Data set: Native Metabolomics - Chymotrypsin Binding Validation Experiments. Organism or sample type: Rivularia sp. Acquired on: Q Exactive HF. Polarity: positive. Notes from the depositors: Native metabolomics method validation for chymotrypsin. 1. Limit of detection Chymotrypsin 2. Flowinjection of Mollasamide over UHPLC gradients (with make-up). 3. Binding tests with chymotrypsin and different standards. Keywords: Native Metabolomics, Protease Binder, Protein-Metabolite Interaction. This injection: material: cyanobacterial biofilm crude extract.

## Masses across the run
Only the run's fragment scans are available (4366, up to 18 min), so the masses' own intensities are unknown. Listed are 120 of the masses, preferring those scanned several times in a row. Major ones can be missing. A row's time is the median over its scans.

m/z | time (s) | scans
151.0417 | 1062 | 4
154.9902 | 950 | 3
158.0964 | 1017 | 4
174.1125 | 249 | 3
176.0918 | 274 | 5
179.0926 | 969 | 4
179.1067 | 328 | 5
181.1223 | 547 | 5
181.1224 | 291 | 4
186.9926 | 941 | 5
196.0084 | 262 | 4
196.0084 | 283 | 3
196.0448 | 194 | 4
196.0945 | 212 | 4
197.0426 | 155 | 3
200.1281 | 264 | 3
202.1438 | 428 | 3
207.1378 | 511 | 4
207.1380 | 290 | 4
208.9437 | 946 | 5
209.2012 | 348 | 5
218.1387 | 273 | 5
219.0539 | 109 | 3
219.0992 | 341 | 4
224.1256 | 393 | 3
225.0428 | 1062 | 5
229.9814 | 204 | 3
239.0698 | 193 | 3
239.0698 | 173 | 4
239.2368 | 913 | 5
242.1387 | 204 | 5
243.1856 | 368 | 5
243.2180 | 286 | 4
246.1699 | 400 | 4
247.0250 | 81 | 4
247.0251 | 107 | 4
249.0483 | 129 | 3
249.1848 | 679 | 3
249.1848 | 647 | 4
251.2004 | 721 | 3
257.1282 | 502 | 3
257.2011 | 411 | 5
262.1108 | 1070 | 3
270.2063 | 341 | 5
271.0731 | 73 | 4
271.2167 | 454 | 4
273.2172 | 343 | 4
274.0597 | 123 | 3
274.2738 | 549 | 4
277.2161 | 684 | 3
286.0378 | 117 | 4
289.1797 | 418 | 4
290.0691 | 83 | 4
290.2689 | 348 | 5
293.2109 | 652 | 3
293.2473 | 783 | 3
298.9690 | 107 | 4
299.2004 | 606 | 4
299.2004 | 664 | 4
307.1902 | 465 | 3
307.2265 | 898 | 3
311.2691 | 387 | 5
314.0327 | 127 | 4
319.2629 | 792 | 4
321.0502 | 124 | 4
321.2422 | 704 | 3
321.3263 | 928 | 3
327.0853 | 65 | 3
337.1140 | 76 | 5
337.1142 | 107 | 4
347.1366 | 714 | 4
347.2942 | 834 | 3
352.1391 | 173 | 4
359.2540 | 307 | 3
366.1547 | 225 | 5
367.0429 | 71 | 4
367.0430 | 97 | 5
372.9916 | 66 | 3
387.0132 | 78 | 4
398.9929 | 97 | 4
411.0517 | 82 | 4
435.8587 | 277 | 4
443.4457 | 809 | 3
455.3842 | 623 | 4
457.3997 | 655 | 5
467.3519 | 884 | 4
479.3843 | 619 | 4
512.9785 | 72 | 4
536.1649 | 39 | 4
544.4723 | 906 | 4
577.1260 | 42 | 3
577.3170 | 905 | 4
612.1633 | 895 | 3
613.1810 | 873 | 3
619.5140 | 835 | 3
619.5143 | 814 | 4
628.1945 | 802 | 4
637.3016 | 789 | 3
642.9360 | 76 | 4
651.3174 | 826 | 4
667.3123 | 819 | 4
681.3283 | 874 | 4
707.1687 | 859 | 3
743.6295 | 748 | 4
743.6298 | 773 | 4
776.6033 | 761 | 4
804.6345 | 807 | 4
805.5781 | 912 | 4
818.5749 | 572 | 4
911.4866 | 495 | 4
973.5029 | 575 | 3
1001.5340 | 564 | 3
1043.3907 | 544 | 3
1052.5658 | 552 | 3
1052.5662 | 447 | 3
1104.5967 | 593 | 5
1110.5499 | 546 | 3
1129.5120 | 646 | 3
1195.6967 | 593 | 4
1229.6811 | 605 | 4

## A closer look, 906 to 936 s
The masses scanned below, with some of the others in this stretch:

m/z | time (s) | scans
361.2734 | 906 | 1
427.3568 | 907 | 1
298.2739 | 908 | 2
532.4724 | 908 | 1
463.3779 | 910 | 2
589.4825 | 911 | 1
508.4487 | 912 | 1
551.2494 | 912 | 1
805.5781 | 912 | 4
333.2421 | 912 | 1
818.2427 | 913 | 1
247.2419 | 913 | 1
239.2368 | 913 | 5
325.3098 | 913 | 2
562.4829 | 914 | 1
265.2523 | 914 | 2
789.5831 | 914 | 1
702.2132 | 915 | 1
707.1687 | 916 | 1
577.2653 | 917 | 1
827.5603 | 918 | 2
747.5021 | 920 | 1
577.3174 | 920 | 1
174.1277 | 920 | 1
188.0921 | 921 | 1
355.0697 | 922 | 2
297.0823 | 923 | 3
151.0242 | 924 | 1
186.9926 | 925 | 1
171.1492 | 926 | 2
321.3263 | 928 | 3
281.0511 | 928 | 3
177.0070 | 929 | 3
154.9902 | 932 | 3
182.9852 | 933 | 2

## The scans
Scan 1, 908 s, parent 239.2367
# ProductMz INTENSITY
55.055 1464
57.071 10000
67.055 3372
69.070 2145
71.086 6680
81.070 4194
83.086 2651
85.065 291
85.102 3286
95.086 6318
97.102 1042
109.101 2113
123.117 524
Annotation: Composition C16H31O+; not identified further. Confidence 1.00. Likely class: Fatty Acyls.
Assigned peaks:
123.117 C9H15+ loss of C7H16O
109.101 C8H13+ loss of C8H18O
97.102 C7H13+ loss of C9H18O
95.086 C7H11+ loss of C9H20O
85.102 C6H13+ loss of C10H18O
83.086 C6H11+ loss of C10H20O
81.070 C6H9+ loss of C10H22O
71.086 C5H11+ loss of C11H20O
69.070 C5H9+ loss of C11H22O
67.055 C5H7+ loss of C11H24O
57.071 C4H9+ loss of C12H22O
55.055 C4H7+ loss of C12H24O

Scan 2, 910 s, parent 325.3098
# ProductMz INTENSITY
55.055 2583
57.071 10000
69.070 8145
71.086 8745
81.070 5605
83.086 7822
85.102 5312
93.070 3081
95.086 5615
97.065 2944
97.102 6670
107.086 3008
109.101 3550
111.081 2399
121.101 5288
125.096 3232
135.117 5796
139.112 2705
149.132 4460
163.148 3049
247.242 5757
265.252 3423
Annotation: Probably FA 21:1, C21H40O2, as [M+H]+. Confidence 0.79.
Assigned peaks:
265.252 C18H33O+ loss of C3H8O
247.242 C18H31+
163.148 C12H19+
149.132 C11H17+
139.112 C9H15O+ loss of C12H26O
135.117 C10H15+
125.096 C8H13O+
121.101 C9H13+
111.081 C7H11O+
109.101 C8H13+
107.086 C8H11+
97.102 C7H13+
97.065 C6H9O+
95.086 C7H11+
93.070 C7H9+
85.102 C6H13+
83.086 C6H11+
81.070 C6H9+
71.086 C5H11+
69.070 C5H9+
57.071 C4H9+
55.055 C4H7+

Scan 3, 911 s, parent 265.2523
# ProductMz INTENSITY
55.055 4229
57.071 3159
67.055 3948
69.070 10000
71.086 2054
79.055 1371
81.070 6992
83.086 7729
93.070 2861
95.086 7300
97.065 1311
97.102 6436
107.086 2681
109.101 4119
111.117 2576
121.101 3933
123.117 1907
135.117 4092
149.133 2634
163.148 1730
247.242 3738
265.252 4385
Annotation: Composition C18H33O+; not identified further. Confidence 1.00.
Assigned peaks:
265.252 C18H33O+ (precursor)
247.242 C18H31+ loss of H2O
163.148 C12H19+ loss of C6H14O
149.133 C11H17+ loss of C7H16O
135.117 C10H15+ loss of C8H18O
123.117 C9H15+ loss of C9H18O
121.101 C9H13+ loss of C9H20O
111.117 C8H15+ loss of C10H18O
109.101 C8H13+ loss of C10H20O
107.086 C8H11+ loss of C10H22O
97.102 C7H13+ loss of C11H20O
97.065 C6H9O+ loss of C12H24
95.086 C7H11+ loss of C11H22O
93.070 C7H9+ loss of C11H24O
83.086 C6H11+ loss of C12H22O
81.070 C6H9+ loss of C12H24O
79.055 C6H7+ loss of C12H26O
71.086 C5H11+ loss of C13H22O
69.070 C5H9+ loss of C13H24O
67.055 C5H7+ loss of C13H26O
57.071 C4H9+
55.055 C4H7+

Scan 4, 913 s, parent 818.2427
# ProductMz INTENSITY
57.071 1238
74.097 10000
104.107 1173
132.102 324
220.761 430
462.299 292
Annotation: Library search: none. Formula: undetermined. Fragments with one fitting formula: 104.107 C5H14NO+, 74.097 C4H12N+.

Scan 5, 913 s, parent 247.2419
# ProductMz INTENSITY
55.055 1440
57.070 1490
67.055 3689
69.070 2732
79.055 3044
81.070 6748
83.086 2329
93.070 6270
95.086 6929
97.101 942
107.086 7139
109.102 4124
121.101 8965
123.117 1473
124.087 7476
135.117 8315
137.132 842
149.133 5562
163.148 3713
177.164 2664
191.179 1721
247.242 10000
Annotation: Composition C18H31+; not identified further. Confidence 1.00.
Assigned peaks:
247.242 C18H31+ (precursor)
177.164 C13H21+ loss of C5H10
163.148 C12H19+ loss of C6H12
149.133 C11H17+ loss of C7H14
137.132 C10H17+ loss of C8H14
135.117 C10H15+ loss of C8H16
123.117 C9H15+ loss of C9H16
121.101 C9H13+ loss of C9H18
109.102 C8H13+ loss of C10H18
107.086 C8H11+ loss of C10H20
97.101 C7H13+ loss of C11H18
95.086 C7H11+ loss of C11H20
93.070 C7H9+ loss of C11H22
83.086 C6H11+ loss of C12H20
81.070 C6H9+ loss of C12H22
79.055 C6H7+ loss of C12H24
69.070 C5H9+ loss of C13H22
67.055 C5H7+ loss of C13H24
57.070 C4H9+ loss of C14H22
55.055 C4H7+ loss of C14H24

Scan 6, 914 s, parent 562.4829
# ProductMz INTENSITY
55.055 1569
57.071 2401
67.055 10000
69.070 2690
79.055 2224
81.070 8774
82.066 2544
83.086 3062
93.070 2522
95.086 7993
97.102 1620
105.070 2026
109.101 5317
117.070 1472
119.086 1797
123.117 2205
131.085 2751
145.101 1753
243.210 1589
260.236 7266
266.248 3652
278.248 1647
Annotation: Best ion formula, uncertain: C35H64NO4+. Confidence 0.79.
Assigned peaks:
278.248 C18H32NO+
266.248 C17H32NO+
145.101 C11H13+
131.085 C10H11+
123.117 C9H15+
119.086 C9H11+
117.070 C9H9+
109.101 C8H13+
105.070 C8H9+
97.102 C7H13+
95.086 C7H11+
93.070 C7H9+
83.086 C6H11+
82.066 C5H8N+
81.070 C6H9+
79.055 C6H7+
69.070 C5H9+
67.055 C5H7+
57.071 C4H9+
55.055 C4H7+

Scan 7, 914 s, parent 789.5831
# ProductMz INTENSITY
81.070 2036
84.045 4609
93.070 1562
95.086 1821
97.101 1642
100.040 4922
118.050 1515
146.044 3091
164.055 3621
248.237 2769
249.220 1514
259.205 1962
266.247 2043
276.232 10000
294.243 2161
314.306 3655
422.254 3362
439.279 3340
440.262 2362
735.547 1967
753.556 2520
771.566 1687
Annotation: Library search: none. Formula: undetermined. Fragments with one fitting formula: 118.050 C4H8NO3+, 100.040 C4H6NO2+, 97.101 C7H13+, 95.086 C7H11+, 93.070 C7H9+, 84.045 C4H6NO+, 81.070 C6H9+. Possible markers: 84.045 (glutamate or glutamine fragment).

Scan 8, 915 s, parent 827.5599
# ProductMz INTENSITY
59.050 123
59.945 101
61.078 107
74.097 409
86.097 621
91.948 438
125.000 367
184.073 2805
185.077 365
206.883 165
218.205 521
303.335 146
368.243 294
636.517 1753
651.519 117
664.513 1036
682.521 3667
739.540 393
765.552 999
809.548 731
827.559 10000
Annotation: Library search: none. Formula: undetermined. Fragments with one fitting formula: 86.097 C5H12N+, 74.097 C4H12N+.

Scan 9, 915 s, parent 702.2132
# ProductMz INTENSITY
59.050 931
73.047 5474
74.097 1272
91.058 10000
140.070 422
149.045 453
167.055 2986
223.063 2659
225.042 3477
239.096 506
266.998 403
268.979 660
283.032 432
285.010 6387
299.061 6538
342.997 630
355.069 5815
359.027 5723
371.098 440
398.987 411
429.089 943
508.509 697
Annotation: Likely siloxane background ion. Confidence 0.95.

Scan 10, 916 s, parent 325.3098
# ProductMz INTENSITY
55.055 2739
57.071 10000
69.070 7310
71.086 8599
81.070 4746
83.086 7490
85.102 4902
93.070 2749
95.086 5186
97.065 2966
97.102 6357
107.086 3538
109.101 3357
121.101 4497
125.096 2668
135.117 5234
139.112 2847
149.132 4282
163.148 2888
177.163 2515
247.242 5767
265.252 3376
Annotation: Probably FA 21:1, C21H40O2, as [M+H]+. Confidence 0.79.
Assigned peaks:
265.252 C18H33O+ loss of C3H8O
247.242 C18H31+
177.163 C13H21+
163.148 C12H19+
149.132 C11H17+
139.112 C9H15O+ loss of C12H26O
135.117 C10H15+
125.096 C8H13O+
121.101 C9H13+
109.101 C8H13+
107.086 C8H11+
97.102 C7H13+
97.065 C6H9O+
95.086 C7H11+
93.070 C7H9+
85.102 C6H13+
83.086 C6H11+
81.070 C6H9+
71.086 C5H11+
69.070 C5H9+
57.071 C4H9+
55.055 C4H7+

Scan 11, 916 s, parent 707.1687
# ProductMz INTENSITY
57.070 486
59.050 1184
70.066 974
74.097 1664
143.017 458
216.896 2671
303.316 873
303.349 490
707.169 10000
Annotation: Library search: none. Formula: undetermined. Fragments with one fitting formula: 74.097 C4H12N+, 70.066 C4H8N+, 59.050 C3H7O+, 57.070 C4H9+. Possible markers: 70.066 (proline immonium).

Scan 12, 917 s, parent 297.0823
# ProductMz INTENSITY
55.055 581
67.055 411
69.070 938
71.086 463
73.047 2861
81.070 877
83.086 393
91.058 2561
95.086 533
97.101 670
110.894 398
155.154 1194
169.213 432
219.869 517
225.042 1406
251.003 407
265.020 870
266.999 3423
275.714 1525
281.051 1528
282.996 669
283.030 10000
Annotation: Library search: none. Formula: undetermined. Fragments with one fitting formula: 95.086 C7H11+, 81.070 C6H9+, 69.070 C5H9+, 55.055 C4H7+.

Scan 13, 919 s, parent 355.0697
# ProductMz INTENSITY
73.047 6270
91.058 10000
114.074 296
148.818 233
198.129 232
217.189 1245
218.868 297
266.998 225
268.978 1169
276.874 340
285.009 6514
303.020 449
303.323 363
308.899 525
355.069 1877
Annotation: Likely siloxane background ion. Confidence 0.95.

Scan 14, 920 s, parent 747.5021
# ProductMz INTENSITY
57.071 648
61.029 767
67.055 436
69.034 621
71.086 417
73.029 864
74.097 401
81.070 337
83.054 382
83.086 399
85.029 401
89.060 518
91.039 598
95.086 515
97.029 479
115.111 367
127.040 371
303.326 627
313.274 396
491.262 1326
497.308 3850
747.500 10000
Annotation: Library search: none. Formula: undetermined. Fragments with one fitting formula: 97.029 C5H5O2+, 95.086 C7H11+, 91.039 C3H7O3+, 89.060 C4H9O2+, 85.029 C4H5O2+, 83.086 C6H11+, 81.070 C6H9+, 74.097 C4H12N+, 73.029 C3H5O2+, 71.086 C5H11+, 69.034 C4H5O+, 67.055 C5H7+, 61.029 C2H5O2+.

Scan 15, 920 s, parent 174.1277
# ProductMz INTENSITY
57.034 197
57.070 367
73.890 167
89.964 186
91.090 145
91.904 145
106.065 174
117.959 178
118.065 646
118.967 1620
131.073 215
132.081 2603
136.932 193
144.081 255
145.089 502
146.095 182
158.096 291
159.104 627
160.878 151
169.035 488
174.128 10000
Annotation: [M+H]+ of C12H15N; probably 2,2,4-Trimethyl-1,2-dihydroquinoline, CC1=CC(C)(C)Nc2ccccc21 or a near isomer. Confidence 0.84.
Assigned peaks:
174.128 C12H16N+ (precursor)
159.104 C11H13N+•
145.089 C10H11N+•
144.081 C10H10N+ loss of C2H6
132.081 C9H10N+ loss of C3H6
118.065 C8H8N+ loss of C4H8
106.065 C7H8N+ loss of C5H8
57.070 C4H9+ loss of C8H7N
Structure candidates for C12H15N [M+H]+, most likely first:
0.42 2,2,4-Trimethyl-1,2-dihydroquinoline, CC1=CC(C)(C)Nc2ccccc21
0.58 something else

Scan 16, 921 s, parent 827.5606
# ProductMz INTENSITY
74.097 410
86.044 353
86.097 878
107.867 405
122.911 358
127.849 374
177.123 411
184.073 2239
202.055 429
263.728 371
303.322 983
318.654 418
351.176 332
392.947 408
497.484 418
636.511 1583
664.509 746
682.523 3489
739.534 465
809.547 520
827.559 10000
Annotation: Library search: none. Formula: undetermined. Fragments with one fitting formula: 86.097 C5H12N+, 74.097 C4H12N+.

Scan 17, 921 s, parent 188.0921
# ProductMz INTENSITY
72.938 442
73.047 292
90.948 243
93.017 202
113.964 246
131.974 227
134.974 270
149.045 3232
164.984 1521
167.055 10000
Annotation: Likely siloxane background ion. Confidence 0.95.

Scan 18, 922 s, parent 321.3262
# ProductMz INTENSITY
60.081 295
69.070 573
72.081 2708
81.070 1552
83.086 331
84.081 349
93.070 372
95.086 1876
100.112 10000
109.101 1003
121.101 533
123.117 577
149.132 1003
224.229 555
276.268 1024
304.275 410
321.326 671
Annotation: Ion C21H41N2+, likely [M+H]+ of C21H40N2; structure open. Confidence 0.98.
Assigned peaks:
321.326 C21H41N2+ (precursor)
276.268 C19H34N+ loss of C2H7N
149.132 C11H17+ loss of C10H24N2
123.117 C9H15+ loss of C12H26N2
121.101 C9H13+
109.101 C8H13+
100.112 C6H14N+
95.086 C7H11+
81.070 C6H9+
72.081 C4H10N+
69.070 C5H9+
Structure candidates for C21H40N2 [M+H]+, most likely first:
0.12 CC(C)=CCCC(C)=CCCC(C)=CCNCCCCN(C)C (in silico)
0.88 something else

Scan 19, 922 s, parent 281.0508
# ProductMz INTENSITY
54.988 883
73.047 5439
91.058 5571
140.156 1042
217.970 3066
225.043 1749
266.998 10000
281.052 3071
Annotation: Likely siloxane background ion. Confidence 0.95.

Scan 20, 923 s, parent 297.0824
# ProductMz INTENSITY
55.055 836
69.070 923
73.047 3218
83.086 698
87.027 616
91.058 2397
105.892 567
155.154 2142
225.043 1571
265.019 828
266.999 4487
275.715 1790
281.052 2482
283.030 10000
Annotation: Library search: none. Formula: undetermined. Fragments with one fitting formula: 69.070 C5H9+.

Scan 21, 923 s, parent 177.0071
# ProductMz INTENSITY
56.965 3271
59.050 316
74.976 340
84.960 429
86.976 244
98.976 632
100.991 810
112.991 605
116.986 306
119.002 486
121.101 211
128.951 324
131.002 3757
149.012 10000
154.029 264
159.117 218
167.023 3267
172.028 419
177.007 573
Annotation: Reads as calcium adduct ion (CaC4H9O5+). Confidence 0.97.

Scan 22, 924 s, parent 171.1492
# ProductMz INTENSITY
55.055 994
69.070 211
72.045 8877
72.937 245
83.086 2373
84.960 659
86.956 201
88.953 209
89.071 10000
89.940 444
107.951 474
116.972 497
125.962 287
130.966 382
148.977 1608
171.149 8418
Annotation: Ion C9H19N2O+, likely [M+H]+ of C9H18N2O; structure open. Confidence 0.89.
Assigned peaks:
171.149 C9H19N2O+ (precursor)
89.071 C3H9N2O+ loss of C6H10
83.086 C6H11+ loss of C3H8N2O
72.045 C3H6NO+ loss of C6H13N
55.055 C4H7+ loss of C5H12N2O
Structure candidates for C9H18N2O [M+H]+, most likely first:
0.23 3-Cyclohexyl-1,1-dimethylurea, CN(C)C(=O)NC1CCCCC1
0.77 something else

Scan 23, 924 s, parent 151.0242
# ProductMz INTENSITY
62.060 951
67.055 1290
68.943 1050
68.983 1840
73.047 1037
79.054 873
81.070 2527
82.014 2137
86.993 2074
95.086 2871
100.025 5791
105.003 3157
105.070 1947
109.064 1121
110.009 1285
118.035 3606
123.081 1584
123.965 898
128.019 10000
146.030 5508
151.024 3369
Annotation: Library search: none. Formula: undetermined.

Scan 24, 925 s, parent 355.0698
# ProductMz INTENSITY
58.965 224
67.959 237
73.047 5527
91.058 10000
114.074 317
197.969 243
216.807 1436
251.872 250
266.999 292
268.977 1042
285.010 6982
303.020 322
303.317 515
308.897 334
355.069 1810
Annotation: Likely siloxane background ion. Confidence 0.95.

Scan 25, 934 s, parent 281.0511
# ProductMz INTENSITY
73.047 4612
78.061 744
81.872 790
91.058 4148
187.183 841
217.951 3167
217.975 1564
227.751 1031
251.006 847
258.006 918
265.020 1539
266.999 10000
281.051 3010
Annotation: Likely siloxane background ion. Confidence 0.95.

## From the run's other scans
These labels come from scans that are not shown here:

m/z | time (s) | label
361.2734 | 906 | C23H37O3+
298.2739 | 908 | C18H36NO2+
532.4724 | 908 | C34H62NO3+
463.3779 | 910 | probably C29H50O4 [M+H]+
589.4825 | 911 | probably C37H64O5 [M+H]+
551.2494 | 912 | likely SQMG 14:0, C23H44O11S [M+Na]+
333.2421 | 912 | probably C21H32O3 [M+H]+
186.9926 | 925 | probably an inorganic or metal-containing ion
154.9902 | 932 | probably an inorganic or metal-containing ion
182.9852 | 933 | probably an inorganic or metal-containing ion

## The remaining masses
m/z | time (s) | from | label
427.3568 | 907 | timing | probably [M+H-2H2O]+ of the molecule that gives 463.3779 (C29H50O4)
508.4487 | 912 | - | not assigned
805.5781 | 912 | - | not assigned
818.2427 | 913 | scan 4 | not assigned
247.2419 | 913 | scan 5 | C18H31+
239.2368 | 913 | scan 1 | C16H31O+
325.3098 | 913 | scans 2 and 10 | likely FA 21:1, C21H40O2 [M+H]+
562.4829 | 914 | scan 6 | tentatively C35H64NO4+
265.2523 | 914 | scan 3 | C18H33O+
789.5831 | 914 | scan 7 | not assigned
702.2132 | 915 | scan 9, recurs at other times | probably a siloxane background ion (perhaps background, or a peak's tail)
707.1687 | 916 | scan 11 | not assigned
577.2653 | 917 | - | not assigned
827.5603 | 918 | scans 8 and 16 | not assigned
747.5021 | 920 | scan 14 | not assigned
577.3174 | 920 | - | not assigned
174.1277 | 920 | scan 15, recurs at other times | likely 2,2,4-Trimethyl-1,2-dihydroquinoline or an isomer, C12H15N [M+H]+, usually a lab contaminant (perhaps background, or a peak's tail)
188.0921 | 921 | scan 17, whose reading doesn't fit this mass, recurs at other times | not assigned (perhaps background, or a peak's tail)
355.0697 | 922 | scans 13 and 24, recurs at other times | probably a siloxane background ion (perhaps background, or a peak's tail)
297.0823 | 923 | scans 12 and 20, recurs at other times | not assigned (perhaps background, or a peak's tail)
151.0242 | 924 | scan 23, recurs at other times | not assigned (perhaps background, or a peak's tail)
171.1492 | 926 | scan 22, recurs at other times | probably C9H18N2O [M+H]+ (perhaps background, or a peak's tail)
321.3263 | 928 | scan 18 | probably C21H40N2 [M+H]+
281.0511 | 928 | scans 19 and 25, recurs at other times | probably a siloxane background ion (perhaps background, or a peak's tail)
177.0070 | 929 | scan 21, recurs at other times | probably a calcium adduct ion (perhaps background, or a peak's tail)

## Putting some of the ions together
- At 910 s, 2 masses probably come from one molecule, C29H50O4: 463.3779 [M+H]+ and 427.3568 [M+H-2H2O]+.